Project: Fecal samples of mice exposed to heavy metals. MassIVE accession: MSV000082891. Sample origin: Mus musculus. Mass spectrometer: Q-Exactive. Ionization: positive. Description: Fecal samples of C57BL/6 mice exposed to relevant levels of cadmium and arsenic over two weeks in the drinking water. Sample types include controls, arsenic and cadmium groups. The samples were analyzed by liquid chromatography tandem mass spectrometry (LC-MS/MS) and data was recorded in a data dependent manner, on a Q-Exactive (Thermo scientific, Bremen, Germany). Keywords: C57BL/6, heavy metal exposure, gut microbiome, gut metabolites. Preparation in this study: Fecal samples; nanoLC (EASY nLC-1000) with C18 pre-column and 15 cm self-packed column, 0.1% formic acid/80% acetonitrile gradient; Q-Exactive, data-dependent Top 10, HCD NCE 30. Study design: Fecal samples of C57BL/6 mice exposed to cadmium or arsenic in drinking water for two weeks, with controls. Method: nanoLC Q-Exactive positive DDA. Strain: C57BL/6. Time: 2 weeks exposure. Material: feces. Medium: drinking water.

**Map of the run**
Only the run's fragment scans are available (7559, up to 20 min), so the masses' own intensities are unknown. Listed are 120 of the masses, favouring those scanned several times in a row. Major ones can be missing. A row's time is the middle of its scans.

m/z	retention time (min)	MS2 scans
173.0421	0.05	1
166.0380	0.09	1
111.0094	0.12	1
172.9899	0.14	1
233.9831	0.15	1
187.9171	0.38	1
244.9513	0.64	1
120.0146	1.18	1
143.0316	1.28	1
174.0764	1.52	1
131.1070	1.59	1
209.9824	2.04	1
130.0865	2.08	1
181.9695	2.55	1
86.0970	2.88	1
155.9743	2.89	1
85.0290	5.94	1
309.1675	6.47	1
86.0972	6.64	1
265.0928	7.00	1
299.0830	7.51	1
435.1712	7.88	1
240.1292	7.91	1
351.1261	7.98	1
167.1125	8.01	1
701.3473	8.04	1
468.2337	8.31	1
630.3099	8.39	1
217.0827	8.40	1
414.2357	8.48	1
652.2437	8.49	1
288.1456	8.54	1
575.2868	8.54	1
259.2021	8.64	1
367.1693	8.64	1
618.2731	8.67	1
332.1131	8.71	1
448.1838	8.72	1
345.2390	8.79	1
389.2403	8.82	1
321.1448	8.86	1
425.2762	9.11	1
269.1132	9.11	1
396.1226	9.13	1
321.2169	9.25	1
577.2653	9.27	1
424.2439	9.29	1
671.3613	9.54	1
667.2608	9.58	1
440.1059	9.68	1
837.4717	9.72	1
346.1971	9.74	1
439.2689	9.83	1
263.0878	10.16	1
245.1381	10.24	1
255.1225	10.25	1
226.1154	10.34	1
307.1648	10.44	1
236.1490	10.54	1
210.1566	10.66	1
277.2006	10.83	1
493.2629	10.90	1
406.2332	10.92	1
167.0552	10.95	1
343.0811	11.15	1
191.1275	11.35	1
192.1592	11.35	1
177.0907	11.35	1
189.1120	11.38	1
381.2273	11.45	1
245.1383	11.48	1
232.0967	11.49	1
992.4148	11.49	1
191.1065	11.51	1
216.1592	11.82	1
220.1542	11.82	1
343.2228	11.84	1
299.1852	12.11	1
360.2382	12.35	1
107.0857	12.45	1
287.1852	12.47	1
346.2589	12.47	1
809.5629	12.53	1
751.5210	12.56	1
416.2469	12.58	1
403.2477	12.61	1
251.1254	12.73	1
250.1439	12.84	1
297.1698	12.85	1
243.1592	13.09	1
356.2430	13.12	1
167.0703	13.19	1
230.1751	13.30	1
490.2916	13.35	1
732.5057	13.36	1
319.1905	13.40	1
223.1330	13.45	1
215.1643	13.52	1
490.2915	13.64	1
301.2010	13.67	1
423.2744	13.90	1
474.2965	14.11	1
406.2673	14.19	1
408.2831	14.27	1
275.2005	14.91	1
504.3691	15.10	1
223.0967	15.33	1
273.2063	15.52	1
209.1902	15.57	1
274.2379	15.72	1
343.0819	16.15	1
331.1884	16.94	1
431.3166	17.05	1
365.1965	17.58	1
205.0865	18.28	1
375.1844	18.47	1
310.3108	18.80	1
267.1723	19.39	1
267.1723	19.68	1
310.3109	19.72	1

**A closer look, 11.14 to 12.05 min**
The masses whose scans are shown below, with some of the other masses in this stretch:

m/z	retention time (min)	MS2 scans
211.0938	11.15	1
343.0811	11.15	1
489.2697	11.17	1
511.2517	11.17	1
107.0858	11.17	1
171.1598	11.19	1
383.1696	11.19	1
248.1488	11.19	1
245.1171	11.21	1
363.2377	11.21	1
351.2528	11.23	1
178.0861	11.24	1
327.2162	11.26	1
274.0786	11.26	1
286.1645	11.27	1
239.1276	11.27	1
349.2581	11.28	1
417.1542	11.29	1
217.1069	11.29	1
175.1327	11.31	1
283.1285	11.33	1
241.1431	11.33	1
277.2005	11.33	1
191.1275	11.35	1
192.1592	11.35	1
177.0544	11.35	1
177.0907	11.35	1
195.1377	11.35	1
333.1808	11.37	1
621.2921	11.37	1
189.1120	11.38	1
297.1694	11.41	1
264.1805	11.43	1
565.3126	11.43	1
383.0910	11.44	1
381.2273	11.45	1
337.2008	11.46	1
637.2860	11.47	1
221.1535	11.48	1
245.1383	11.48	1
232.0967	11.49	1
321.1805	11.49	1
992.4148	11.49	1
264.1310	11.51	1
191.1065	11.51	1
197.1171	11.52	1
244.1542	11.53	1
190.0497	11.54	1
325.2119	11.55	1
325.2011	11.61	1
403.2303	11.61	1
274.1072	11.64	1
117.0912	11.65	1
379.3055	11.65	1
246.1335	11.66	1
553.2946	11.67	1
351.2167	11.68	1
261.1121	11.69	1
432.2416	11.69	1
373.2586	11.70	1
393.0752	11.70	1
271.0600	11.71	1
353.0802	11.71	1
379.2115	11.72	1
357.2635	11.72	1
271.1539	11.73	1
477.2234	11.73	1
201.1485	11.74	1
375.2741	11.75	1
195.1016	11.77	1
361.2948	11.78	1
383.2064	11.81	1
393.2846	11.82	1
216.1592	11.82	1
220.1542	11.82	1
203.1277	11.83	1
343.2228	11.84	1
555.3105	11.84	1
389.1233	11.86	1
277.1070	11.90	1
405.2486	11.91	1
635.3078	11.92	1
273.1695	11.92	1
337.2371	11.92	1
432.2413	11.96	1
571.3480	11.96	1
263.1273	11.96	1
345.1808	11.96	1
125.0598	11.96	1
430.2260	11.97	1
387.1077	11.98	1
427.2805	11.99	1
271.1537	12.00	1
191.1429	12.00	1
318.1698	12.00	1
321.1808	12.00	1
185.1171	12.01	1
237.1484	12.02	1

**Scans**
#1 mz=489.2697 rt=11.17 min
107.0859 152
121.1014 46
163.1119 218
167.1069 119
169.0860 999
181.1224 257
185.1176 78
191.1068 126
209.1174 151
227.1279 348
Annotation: Ion formula C24H41O10+; adduct and structure open. Confidence 0.99.
Peak formulas, by exact mass:
- 227.1279 C12H19O4+
- 209.1174 C12H17O3+
- 191.1068 C12H15O2+
- 185.1176 C10H17O3+
- 181.1224 C11H17O2+
- 169.0860 C9H13O3+
- 167.1069 C10H15O2+
- 163.1119 C11H15O+
- 121.1014 C9H13+
- 107.0859 C8H11+

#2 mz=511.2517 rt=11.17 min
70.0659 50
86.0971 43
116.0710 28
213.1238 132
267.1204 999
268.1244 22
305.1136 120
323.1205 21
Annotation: Ion formula C24H40NaO10+; adduct and structure open. Another ion of the same compound would help confirm this. Confidence 0.97.
Peak formulas, by exact mass:
- 267.1204 C12H20NaO5+

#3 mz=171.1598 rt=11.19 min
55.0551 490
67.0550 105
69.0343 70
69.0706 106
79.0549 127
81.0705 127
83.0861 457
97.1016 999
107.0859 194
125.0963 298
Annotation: Tentative formulas, best first: C8H19N4+ 0.46.

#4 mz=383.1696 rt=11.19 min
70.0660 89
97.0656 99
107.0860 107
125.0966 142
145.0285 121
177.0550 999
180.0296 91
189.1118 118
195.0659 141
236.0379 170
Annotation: Small ions: 107.0860 C8H11+, 97.0656 C6H9O+, 70.0660 C4H8N+.

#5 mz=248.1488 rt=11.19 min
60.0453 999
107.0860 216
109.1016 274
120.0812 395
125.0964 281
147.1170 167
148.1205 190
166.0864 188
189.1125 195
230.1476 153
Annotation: Small ions: 147.1170 C11H15+, 120.0812 C8H10N+, 109.1016 C8H13+, 107.0860 C8H11+, 60.0453 C2H6NO+. Often a marker: 120.0812 (phenylalanine immonium); isomers are possible. Tentative formulas, best first: C11H22NO5+ 0.49.

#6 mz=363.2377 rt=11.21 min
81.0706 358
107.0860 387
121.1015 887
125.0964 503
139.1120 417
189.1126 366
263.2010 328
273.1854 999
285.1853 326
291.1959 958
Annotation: C18H35O7+; most likely C18H34O7 as [M+H]+. No structure assigned. Confidence 0.98.
Peak formulas, by exact mass:
- 291.1959 C18H27O3+
- 273.1854 C18H25O2+
- 263.2010 C17H27O2+
- 189.1126 C9H17O4+
- 139.1120 C9H15O+
- 125.0964 C8H13O+
- 121.1015 C9H13+
- 107.0860 C8H11+
- 81.0706 C6H9+

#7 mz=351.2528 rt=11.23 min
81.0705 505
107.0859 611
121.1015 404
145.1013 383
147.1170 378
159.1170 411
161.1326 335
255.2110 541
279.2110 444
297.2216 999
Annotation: C21H35O4+; most likely C21H34O4 as [M+H]+. No structure assigned. Confidence 0.85.
Peak formulas, by exact mass:
- 297.2216 C21H29O+ (loss of 3 H2O)
- 279.2110 C21H27+
- 255.2110 C19H27+
- 161.1326 C12H17+
- 159.1170 C12H15+
- 147.1170 C11H15+
- 145.1013 C11H13+
- 121.1015 C9H13+
- 107.0859 C8H11+
- 81.0705 C6H9+

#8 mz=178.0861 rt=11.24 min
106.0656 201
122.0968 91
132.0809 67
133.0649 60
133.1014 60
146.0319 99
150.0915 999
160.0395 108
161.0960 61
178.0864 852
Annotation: Ion formula C10H12NO2+; adduct and structure open. Confidence 1.00.
Peak formulas, by exact mass:
- 178.0864 C10H12NO2+ (precursor)
- 150.0915 C9H12NO+ (loss of CO)
- 133.0649 C9H9O+ (loss of CH3NO)
- 132.0809 C9H10N+ (loss of CH2O2)
- 122.0968 C8H12N+ (loss of C2O2)
- 106.0656 C7H8N+ (loss of C3H4O2)

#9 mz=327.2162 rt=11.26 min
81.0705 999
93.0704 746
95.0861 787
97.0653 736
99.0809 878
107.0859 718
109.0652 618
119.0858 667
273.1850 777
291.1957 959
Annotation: C18H31O5+; most likely C18H30O5 as [M+H]+. No structure assigned. Confidence 0.79.
Peak formulas, by exact mass:
- 291.1957 C18H27O3+ (loss of 2 H2O)
- 273.1850 C18H25O2+ (loss of 3 H2O)
- 119.0858 C9H11+
- 109.0652 C7H9O+
- 107.0859 C8H11+
- 99.0809 C6H11O+
- 97.0653 C6H9O+
- 95.0861 C7H11+
- 93.0704 C7H9+
- 81.0705 C6H9+

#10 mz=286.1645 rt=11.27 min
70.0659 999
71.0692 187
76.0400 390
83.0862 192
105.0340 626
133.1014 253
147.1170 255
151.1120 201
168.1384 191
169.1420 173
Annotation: Ion formula C14H24NO5+; adduct and structure open. Confidence 0.98.
Peak formulas, by exact mass:
- 168.1384 C10H18NO+
- 151.1120 C10H15O+
- 147.1170 C11H15+
- 133.1014 C10H13+
- 105.0340 C7H5O+
- 83.0862 C6H11+
- 76.0400 C2H6NO2+
- 70.0659 C4H8N+

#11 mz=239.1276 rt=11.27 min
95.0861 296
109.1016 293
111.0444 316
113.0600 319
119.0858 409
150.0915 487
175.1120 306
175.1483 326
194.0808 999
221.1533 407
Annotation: C13H19O4+; most likely C13H18O4 as [M+H]+. No structure assigned. Confidence 0.82.
Peak formulas, by exact mass:
- 175.1120 C12H15O+ (loss of CH2O2 + H2O)
- 119.0858 C9H11+
- 113.0600 C6H9O2+
- 111.0444 C6H7O2+
- 109.1016 C8H13+
- 95.0861 C7H11+

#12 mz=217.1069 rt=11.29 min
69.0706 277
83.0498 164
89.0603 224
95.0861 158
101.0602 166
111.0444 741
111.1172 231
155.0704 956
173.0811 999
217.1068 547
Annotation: C10H17O5+; most likely C10H16O5 as [M+H]+. No structure assigned. Confidence 0.78.
Peak formulas, by exact mass:
- 217.1068 C10H17O5+ (precursor)
- 173.0811 C8H13O4+ (loss of C2H4O)
- 155.0704 C8H11O3+ (loss of C2H6O2)
- 111.1172 C8H15+
- 111.0444 C6H7O2+
- 101.0602 C5H9O2+
- 95.0861 C7H11+
- 89.0603 C4H9O2+
- 83.0498 C5H7O+
- 69.0706 C5H9+
Ranked candidates:
- Lactone G (AA-DEG), O=C1CCCCC(=O)OCCOCCO1 as [M+H]+ (0.12)
- bis(2-hydroxyethyl) hexanedioate, O=C(CCCCC(=O)OCCO)OCCO as [M+H-H2O]+ (0.05)
- 6-[2-(2-hydroxyethoxy)ethoxy]-6-oxohexanoic acid, O=C(O)CCCCC(=O)OCCOCCO as [M+H-H2O]+ (0.04)
- none of these (0.79)

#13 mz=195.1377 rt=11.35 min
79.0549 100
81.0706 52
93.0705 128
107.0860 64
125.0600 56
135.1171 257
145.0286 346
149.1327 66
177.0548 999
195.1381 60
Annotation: Ion formula C12H19O2+; adduct and structure open. Some main peaks are unassigned, so the spectrum may be mixed.

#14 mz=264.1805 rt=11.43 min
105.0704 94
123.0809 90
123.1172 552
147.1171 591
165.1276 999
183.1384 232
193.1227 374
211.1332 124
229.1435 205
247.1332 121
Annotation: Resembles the [M+NH4]+ spectrum of 2-(6-hydroxyhexyl)-3-methylidenebutanedioic acid (C=C(C(=O)O)C(CCCCCCO)C(=O)O, m/z 248.1492); the precursor differs by +CH4. Likely C12H22O5, observed as [M+NH4]+. The link is tentative.
Peak formulas, by exact mass:
- 229.1435 C12H21O4+ (loss of H2O + NH3)
- 211.1332 C12H19O3+ (loss of 2 H2O + NH3)
- 193.1227 C12H17O2+
- 183.1384 C11H19O2+
- 165.1276 C11H17O+
- 147.1171 C11H15+
- 123.1172 C9H15+
- 123.0809 C8H11O+
- 105.0704 C8H9+

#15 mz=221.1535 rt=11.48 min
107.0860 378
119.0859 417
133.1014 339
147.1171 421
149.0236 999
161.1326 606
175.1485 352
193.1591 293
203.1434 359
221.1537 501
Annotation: Precursor loses H2O to 203.1434, CO to 193.1591, CH2O2 to 175.1485, C2H4O2 to 161.1326. Small ions: 161.1326 C12H17+, 147.1171 C11H15+, 133.1014 C10H13+, 119.0859 C9H11+, 107.0860 C8H11+.

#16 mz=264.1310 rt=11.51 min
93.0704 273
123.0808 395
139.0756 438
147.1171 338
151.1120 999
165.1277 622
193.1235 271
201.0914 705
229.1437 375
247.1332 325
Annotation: Small ions: 93.0704 C7H9+.

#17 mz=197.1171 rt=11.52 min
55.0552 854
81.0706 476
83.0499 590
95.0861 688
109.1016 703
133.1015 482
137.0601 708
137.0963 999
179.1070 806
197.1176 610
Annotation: Precursor loses H2O to 179.1070, C2H4O2 to 137.0963, CH2O2 + H2O to 133.1015. Small ions: 133.1015 C10H13+, 109.1016 C8H13+, 95.0861 C7H11+, 83.0499 C5H7O+, 81.0706 C6H9+, 55.0552 C4H7+.

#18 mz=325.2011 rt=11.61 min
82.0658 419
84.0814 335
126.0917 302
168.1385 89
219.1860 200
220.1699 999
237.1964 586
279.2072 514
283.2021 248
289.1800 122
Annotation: Precursor loses 2 H2O to 289.1800. Small ions: 84.0814 C5H10N+, 82.0658 C5H8N+. Often a marker: 84.0814 (lysine or pipecolate immonium); isomers are possible.

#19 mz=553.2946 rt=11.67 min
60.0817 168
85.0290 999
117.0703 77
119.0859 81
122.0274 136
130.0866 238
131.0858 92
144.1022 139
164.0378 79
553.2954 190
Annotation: Small ions: 131.0858 C10H11+, 119.0859 C9H11+, 117.0703 C9H9+, 85.0290 C4H5O2+, 60.0817 C3H10N+. Often a marker: 85.0290 (the acylcarnitine marker); isomers are possible. Tentative formulas, best first: C28H45N2O7S+ 0.12.

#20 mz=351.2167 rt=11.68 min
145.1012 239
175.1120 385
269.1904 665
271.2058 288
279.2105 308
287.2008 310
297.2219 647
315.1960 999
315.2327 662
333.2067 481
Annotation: C20H31O5+; most likely C20H30O5 as [M+H]+. No structure assigned. Confidence 0.79.
Peak formulas, by exact mass:
- 333.2067 C20H29O4+ (loss of H2O)
- 315.1960 C20H27O3+ (loss of 2 H2O)
- 287.2008 C19H27O2+ (loss of CH2O2 + H2O)
- 271.2058 C19H27O+ (loss of CH4O4)
- 269.1904 C19H25O+
- 175.1120 C12H15O+
- 145.1012 C11H13+

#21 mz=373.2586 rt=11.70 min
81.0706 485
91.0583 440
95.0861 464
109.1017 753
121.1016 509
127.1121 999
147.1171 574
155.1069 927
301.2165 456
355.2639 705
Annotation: Small ions: 147.1171 C11H15+, 121.1016 C9H13+, 109.1017 C8H13+, 95.0861 C7H11+, 81.0706 C6H9+.

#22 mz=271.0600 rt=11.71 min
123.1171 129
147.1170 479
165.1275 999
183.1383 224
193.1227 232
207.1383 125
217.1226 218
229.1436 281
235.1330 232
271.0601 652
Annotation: Unassigned.

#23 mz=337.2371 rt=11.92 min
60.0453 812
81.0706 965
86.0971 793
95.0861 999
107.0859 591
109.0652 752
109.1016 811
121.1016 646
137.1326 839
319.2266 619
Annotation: Precursor loses H2O to 319.2266. Small ions: 137.1326 C10H17+, 121.1016 C9H13+, 109.1016 C8H13+, 107.0859 C8H11+, 95.0861 C7H11+, 86.0971 C5H12N+, 81.0706 C6H9+, 60.0453 C2H6NO+. Often a marker: 86.0971 (leucine or isoleucine immonium); isomers are possible.

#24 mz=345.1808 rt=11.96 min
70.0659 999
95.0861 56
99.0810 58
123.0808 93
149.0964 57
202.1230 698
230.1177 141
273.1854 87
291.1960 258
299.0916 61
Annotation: C19H25N2O4+; most likely C19H24N2O4 as [M+H]+. No structure assigned. Confidence 0.92.
Peak formulas, by exact mass:
- 273.1854 C18H25O2+ (loss of CN2O2)
- 230.1177 C14H16NO2+
- 202.1230 C13H16NO+
- 149.0964 C10H13O+
- 123.0808 C8H11O+
- 99.0810 C6H11O+
- 95.0861 C7H11+
- 70.0659 C4H8N+

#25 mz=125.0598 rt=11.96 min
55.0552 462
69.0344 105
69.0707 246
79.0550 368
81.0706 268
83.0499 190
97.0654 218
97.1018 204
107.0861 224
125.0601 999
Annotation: Ion formula C7H9O2+; adduct and structure open. Confidence 1.00.
Peak formulas, by exact mass:
- 125.0601 C7H9O2+ (precursor)
- 97.0654 C6H9O+ (loss of CO)
- 83.0499 C5H7O+ (loss of C2H2O)
- 81.0706 C6H9+ (loss of CO2)
- 79.0550 C6H7+ (loss of CH2O2)
- 69.0707 C5H9+ (loss of C2O2)
- 69.0344 C4H5O+ (loss of C3H4O)
- 55.0552 C4H7+ (loss of C3H2O2)

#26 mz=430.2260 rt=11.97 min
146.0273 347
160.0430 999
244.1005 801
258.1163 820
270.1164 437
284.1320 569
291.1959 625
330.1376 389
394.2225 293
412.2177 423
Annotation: C21H36NO6S+; most likely C21H35NO6S as [M+H]+. No structure assigned. Confidence 0.83.
Peak formulas, by exact mass:
- 412.2177 C21H34NO5S+ (loss of H2O)
- 394.2225 C21H32NO6+
- 330.1376 C15H24NO5S+
- 291.1959 C18H27O3+
- 284.1320 C14H22NO3S+
- 270.1164 C13H20NO3S+
- 258.1163 C12H20NO3S+
- 244.1005 C11H18NO3S+
- 160.0430 C6H10NO2S+
- 146.0273 C5H8NO2S+

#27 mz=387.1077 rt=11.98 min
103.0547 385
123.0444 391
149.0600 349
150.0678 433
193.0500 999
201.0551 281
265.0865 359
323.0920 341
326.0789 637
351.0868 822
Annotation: Formula C20H18O8 ([M+H]+), rings plus double bonds: 12. No structure assigned.
Peak formulas, by exact mass:
- 351.0868 C20H15O6+ (loss of 2 H2O)
- 326.0789 C18H14O6+•
- 323.0920 C19H15O5+ (loss of CH2O2 + H2O)
- 265.0865 C17H13O3+
- 201.0551 C12H9O3+
- 193.0500 C10H9O4+
- 150.0678 C9H10O2+•
- 149.0600 C9H9O2+
- 123.0444 C7H7O2+
- 103.0547 C8H7+

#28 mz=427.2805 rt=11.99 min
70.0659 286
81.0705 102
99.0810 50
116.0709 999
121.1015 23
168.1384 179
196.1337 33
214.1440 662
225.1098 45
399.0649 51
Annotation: Ion formula C22H39N2O6+; adduct and structure open. Confidence 1.00.
Peak formulas, by exact mass:
- 225.1098 C7H17N2O6+
- 214.1440 C11H20NO3+
- 168.1384 C10H18NO+
- 116.0709 C5H10NO2+
- 99.0810 C6H11O+
- 81.0705 C6H9+
- 70.0659 C4H8N+

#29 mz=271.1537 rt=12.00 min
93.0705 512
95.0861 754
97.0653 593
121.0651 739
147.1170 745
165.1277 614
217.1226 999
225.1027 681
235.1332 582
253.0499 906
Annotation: Ion formula C14H23O5+; adduct and structure open. Another ion of the same compound would help confirm this. Confidence 0.98.
Peak formulas, by exact mass:
- 235.1332 C14H19O3+ (loss of 2 H2O)
- 217.1226 C14H17O2+ (loss of 3 H2O)
- 165.1277 C11H17O+
- 147.1170 C11H15+
- 121.0651 C8H9O+
- 97.0653 C6H9O+
- 95.0861 C7H11+
- 93.0705 C7H9+

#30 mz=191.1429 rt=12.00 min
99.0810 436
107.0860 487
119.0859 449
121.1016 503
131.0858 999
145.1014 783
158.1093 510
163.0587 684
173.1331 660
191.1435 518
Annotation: Ion formula C13H19O+; adduct and structure open. Confidence 1.00.
Peak formulas, by exact mass:
- 191.1435 C13H19O+ (precursor)
- 173.1331 C13H17+ (loss of H2O)
- 158.1093 C12H14+•
- 145.1014 C11H13+ (loss of C2H6O)
- 131.0858 C10H11+ (loss of C3H8O)
- 121.1016 C9H13+ (loss of C4H6O)
- 119.0859 C9H11+ (loss of C4H8O)
- 107.0860 C8H11+ (loss of C5H8O)
- 99.0810 C6H11O+ (loss of C7H8)

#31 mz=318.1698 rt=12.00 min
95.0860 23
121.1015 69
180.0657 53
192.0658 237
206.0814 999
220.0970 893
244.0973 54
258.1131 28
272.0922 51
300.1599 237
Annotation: Ion formula C18H24NO4+; adduct and structure open. Confidence 0.99.
Peak formulas, by exact mass:
- 300.1599 C18H22NO3+ (loss of H2O)
- 244.0973 C14H14NO3+ (loss of C4H10O)
- 220.0970 C12H14NO3+ (loss of C6H10O)
- 206.0814 C11H12NO3+
- 192.0658 C10H10NO3+
- 180.0657 C9H10NO3+
- 121.1015 C9H13+

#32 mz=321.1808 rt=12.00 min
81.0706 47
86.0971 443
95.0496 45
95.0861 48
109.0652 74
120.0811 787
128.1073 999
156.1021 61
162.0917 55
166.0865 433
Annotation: C17H25N2O4+; most likely C17H24N2O4 as [M+H]+. No structure assigned. Confidence 0.96.
Peak formulas, by exact mass:
- 166.0865 C9H12NO2+
- 162.0917 C10H12NO+
- 156.1021 C8H14NO2+
- 128.1073 C7H14NO+
- 120.0811 C8H10N+
- 109.0652 C7H9O+
- 95.0861 C7H11+
- 95.0496 C6H7O+
- 86.0971 C5H12N+
- 81.0706 C6H9+
Ranked candidates for C17H24N2O4 [M+H]+:
- CC(=O)NC(CC(C)C)C(=O)NC(Cc1ccccc1)C(=O)O (0.20)
- CCC(C)C(NC(C)=O)C(=O)NC(Cc1ccccc1)C(=O)O (in silico) (0.16)
- none of these (0.64)

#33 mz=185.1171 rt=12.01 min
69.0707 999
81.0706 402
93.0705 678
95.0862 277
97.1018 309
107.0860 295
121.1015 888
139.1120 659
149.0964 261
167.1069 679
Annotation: Ion formula C10H17O3+; adduct and structure open. Confidence 1.00.
Peak formulas, by exact mass:
- 167.1069 C10H15O2+ (loss of H2O)
- 149.0964 C10H13O+ (loss of 2 H2O)
- 139.1120 C9H15O+ (loss of CH2O2)
- 121.1015 C9H13+ (loss of CH2O2 + H2O)
- 107.0860 C8H11+ (loss of C2H6O3)
- 97.1018 C7H13+ (loss of C3H4O3)
- 95.0862 C7H11+ (loss of C3H6O3)
- 93.0705 C7H9+ (loss of C3H8O3)
- 81.0706 C6H9+
- 69.0707 C5H9+

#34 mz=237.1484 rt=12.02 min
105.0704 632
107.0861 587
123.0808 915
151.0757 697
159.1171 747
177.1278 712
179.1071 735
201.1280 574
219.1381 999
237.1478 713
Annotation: Ion formula C14H21O3+; adduct and structure open. Confidence 1.00.
Peak formulas, by exact mass:
- 237.1478 C14H21O3+ (precursor)
- 219.1381 C14H19O2+ (loss of H2O)
- 201.1280 C14H17O+ (loss of 2 H2O)
- 179.1071 C11H15O2+ (loss of C3H6O)
- 177.1278 C12H17O+ (loss of C2H4O2)
- 159.1171 C12H15+ (loss of C2H6O3)
- 151.0757 C9H11O2+ (loss of C5H10O)
- 123.0808 C8H11O+
- 107.0861 C8H11+
- 105.0704 C8H9+

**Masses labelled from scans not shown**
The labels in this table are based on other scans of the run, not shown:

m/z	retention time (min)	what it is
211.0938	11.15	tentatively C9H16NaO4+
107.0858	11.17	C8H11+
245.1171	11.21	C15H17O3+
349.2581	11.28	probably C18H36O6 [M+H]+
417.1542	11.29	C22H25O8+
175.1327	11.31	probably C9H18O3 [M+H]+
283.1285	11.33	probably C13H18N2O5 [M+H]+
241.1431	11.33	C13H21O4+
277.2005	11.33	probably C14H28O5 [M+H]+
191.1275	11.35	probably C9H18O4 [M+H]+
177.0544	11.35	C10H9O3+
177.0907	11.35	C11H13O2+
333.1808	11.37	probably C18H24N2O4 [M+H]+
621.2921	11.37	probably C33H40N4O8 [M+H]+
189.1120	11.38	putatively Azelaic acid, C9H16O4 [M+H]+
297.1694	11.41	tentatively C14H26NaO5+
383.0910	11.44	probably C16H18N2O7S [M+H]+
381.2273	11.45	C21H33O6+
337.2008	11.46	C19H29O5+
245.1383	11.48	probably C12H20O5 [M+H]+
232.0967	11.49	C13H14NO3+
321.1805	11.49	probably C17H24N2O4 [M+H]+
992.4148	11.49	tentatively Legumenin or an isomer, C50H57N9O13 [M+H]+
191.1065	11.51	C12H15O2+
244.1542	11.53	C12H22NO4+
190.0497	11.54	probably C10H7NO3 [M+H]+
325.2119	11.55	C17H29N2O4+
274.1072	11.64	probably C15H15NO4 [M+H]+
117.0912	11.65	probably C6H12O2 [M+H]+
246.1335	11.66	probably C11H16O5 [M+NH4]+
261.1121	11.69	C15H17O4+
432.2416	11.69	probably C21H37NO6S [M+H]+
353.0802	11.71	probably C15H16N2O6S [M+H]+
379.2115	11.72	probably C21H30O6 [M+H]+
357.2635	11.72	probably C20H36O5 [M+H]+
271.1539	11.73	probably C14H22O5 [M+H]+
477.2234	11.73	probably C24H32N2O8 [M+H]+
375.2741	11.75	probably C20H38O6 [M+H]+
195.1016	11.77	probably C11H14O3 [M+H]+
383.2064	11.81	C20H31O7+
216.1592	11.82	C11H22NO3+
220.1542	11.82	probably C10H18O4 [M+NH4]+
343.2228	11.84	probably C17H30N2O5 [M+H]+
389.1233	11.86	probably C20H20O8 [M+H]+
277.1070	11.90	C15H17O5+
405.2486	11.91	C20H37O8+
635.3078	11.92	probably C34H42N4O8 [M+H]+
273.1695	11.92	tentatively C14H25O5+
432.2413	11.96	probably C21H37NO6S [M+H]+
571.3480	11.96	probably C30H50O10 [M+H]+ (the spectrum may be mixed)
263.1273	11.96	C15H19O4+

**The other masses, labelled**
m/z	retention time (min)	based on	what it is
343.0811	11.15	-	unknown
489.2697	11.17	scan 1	C24H41O10+
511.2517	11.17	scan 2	probably C24H40NaO10+
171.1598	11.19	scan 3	unknown
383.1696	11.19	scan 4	unknown
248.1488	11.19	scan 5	unknown
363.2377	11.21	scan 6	probably C18H34O7 [M+H]+
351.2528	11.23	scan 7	probably C21H34O4 [M+H]+
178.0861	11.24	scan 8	C10H12NO2+
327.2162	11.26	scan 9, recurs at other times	probably C18H30O5 [M+H]+ (perhaps background, or a peak's tail)
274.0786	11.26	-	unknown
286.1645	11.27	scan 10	C14H24NO5+
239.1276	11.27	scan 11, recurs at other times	probably C13H18O4 [M+H]+ (perhaps background, or a peak's tail)
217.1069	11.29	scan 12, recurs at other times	probably C10H16O5 [M+H]+ (perhaps background, or a peak's tail)
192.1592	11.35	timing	probably [M+NH4]+ of the molecule that gives 175.1327 (C9H18O3)
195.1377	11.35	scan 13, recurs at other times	probably C12H19O2+ (the spectrum may be mixed) (perhaps background, or a peak's tail)
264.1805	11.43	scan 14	probably C12H22O5 [M+NH4]+
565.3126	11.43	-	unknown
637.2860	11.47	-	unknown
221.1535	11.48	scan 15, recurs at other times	unknown (perhaps background, or a peak's tail)
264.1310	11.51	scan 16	unknown
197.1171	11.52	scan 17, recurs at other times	unknown (perhaps background, or a peak's tail)
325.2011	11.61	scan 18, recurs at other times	unknown (perhaps background, or a peak's tail)
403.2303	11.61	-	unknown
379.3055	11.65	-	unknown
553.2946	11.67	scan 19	unknown
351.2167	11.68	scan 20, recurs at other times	probably C20H30O5 [M+H]+ (perhaps background, or a peak's tail)
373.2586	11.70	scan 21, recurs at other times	unknown (perhaps background, or a peak's tail)
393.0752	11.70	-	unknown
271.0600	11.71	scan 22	unknown
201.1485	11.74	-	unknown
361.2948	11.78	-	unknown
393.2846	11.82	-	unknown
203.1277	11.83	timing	probably [M+H]+ of the molecule that gives 220.1542 (C10H18O4)
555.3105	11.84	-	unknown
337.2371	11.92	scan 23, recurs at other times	unknown (perhaps background, or a peak's tail)
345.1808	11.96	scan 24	probably C19H24N2O4 [M+H]+
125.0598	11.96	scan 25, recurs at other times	C7H9O2+ (perhaps background, or a peak's tail)
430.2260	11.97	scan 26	probably C21H35NO6S [M+H]+
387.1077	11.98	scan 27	probably C20H18O8 [M+H]+
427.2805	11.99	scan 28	C22H39N2O6+
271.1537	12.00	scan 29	probably C14H23O5+
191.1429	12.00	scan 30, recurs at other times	C13H19O+ (perhaps background, or a peak's tail)
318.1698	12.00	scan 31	C18H24NO4+
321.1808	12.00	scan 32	probably C17H24N2O4 [M+H]+
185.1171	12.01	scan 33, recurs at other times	C10H17O3+ (perhaps background, or a peak's tail)
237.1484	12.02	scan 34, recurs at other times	C14H21O3+ (perhaps background, or a peak's tail)

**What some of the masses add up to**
- At 11.31 min, 2 masses probably come from one molecule, C9H18O3: 175.1327 [M+H]+ and 192.1592 [M+NH4]+.
- At 11.82 min, 2 masses probably come from one molecule, C10H18O4: 220.1542 [M+NH4]+ and 203.1277 [M+H]+.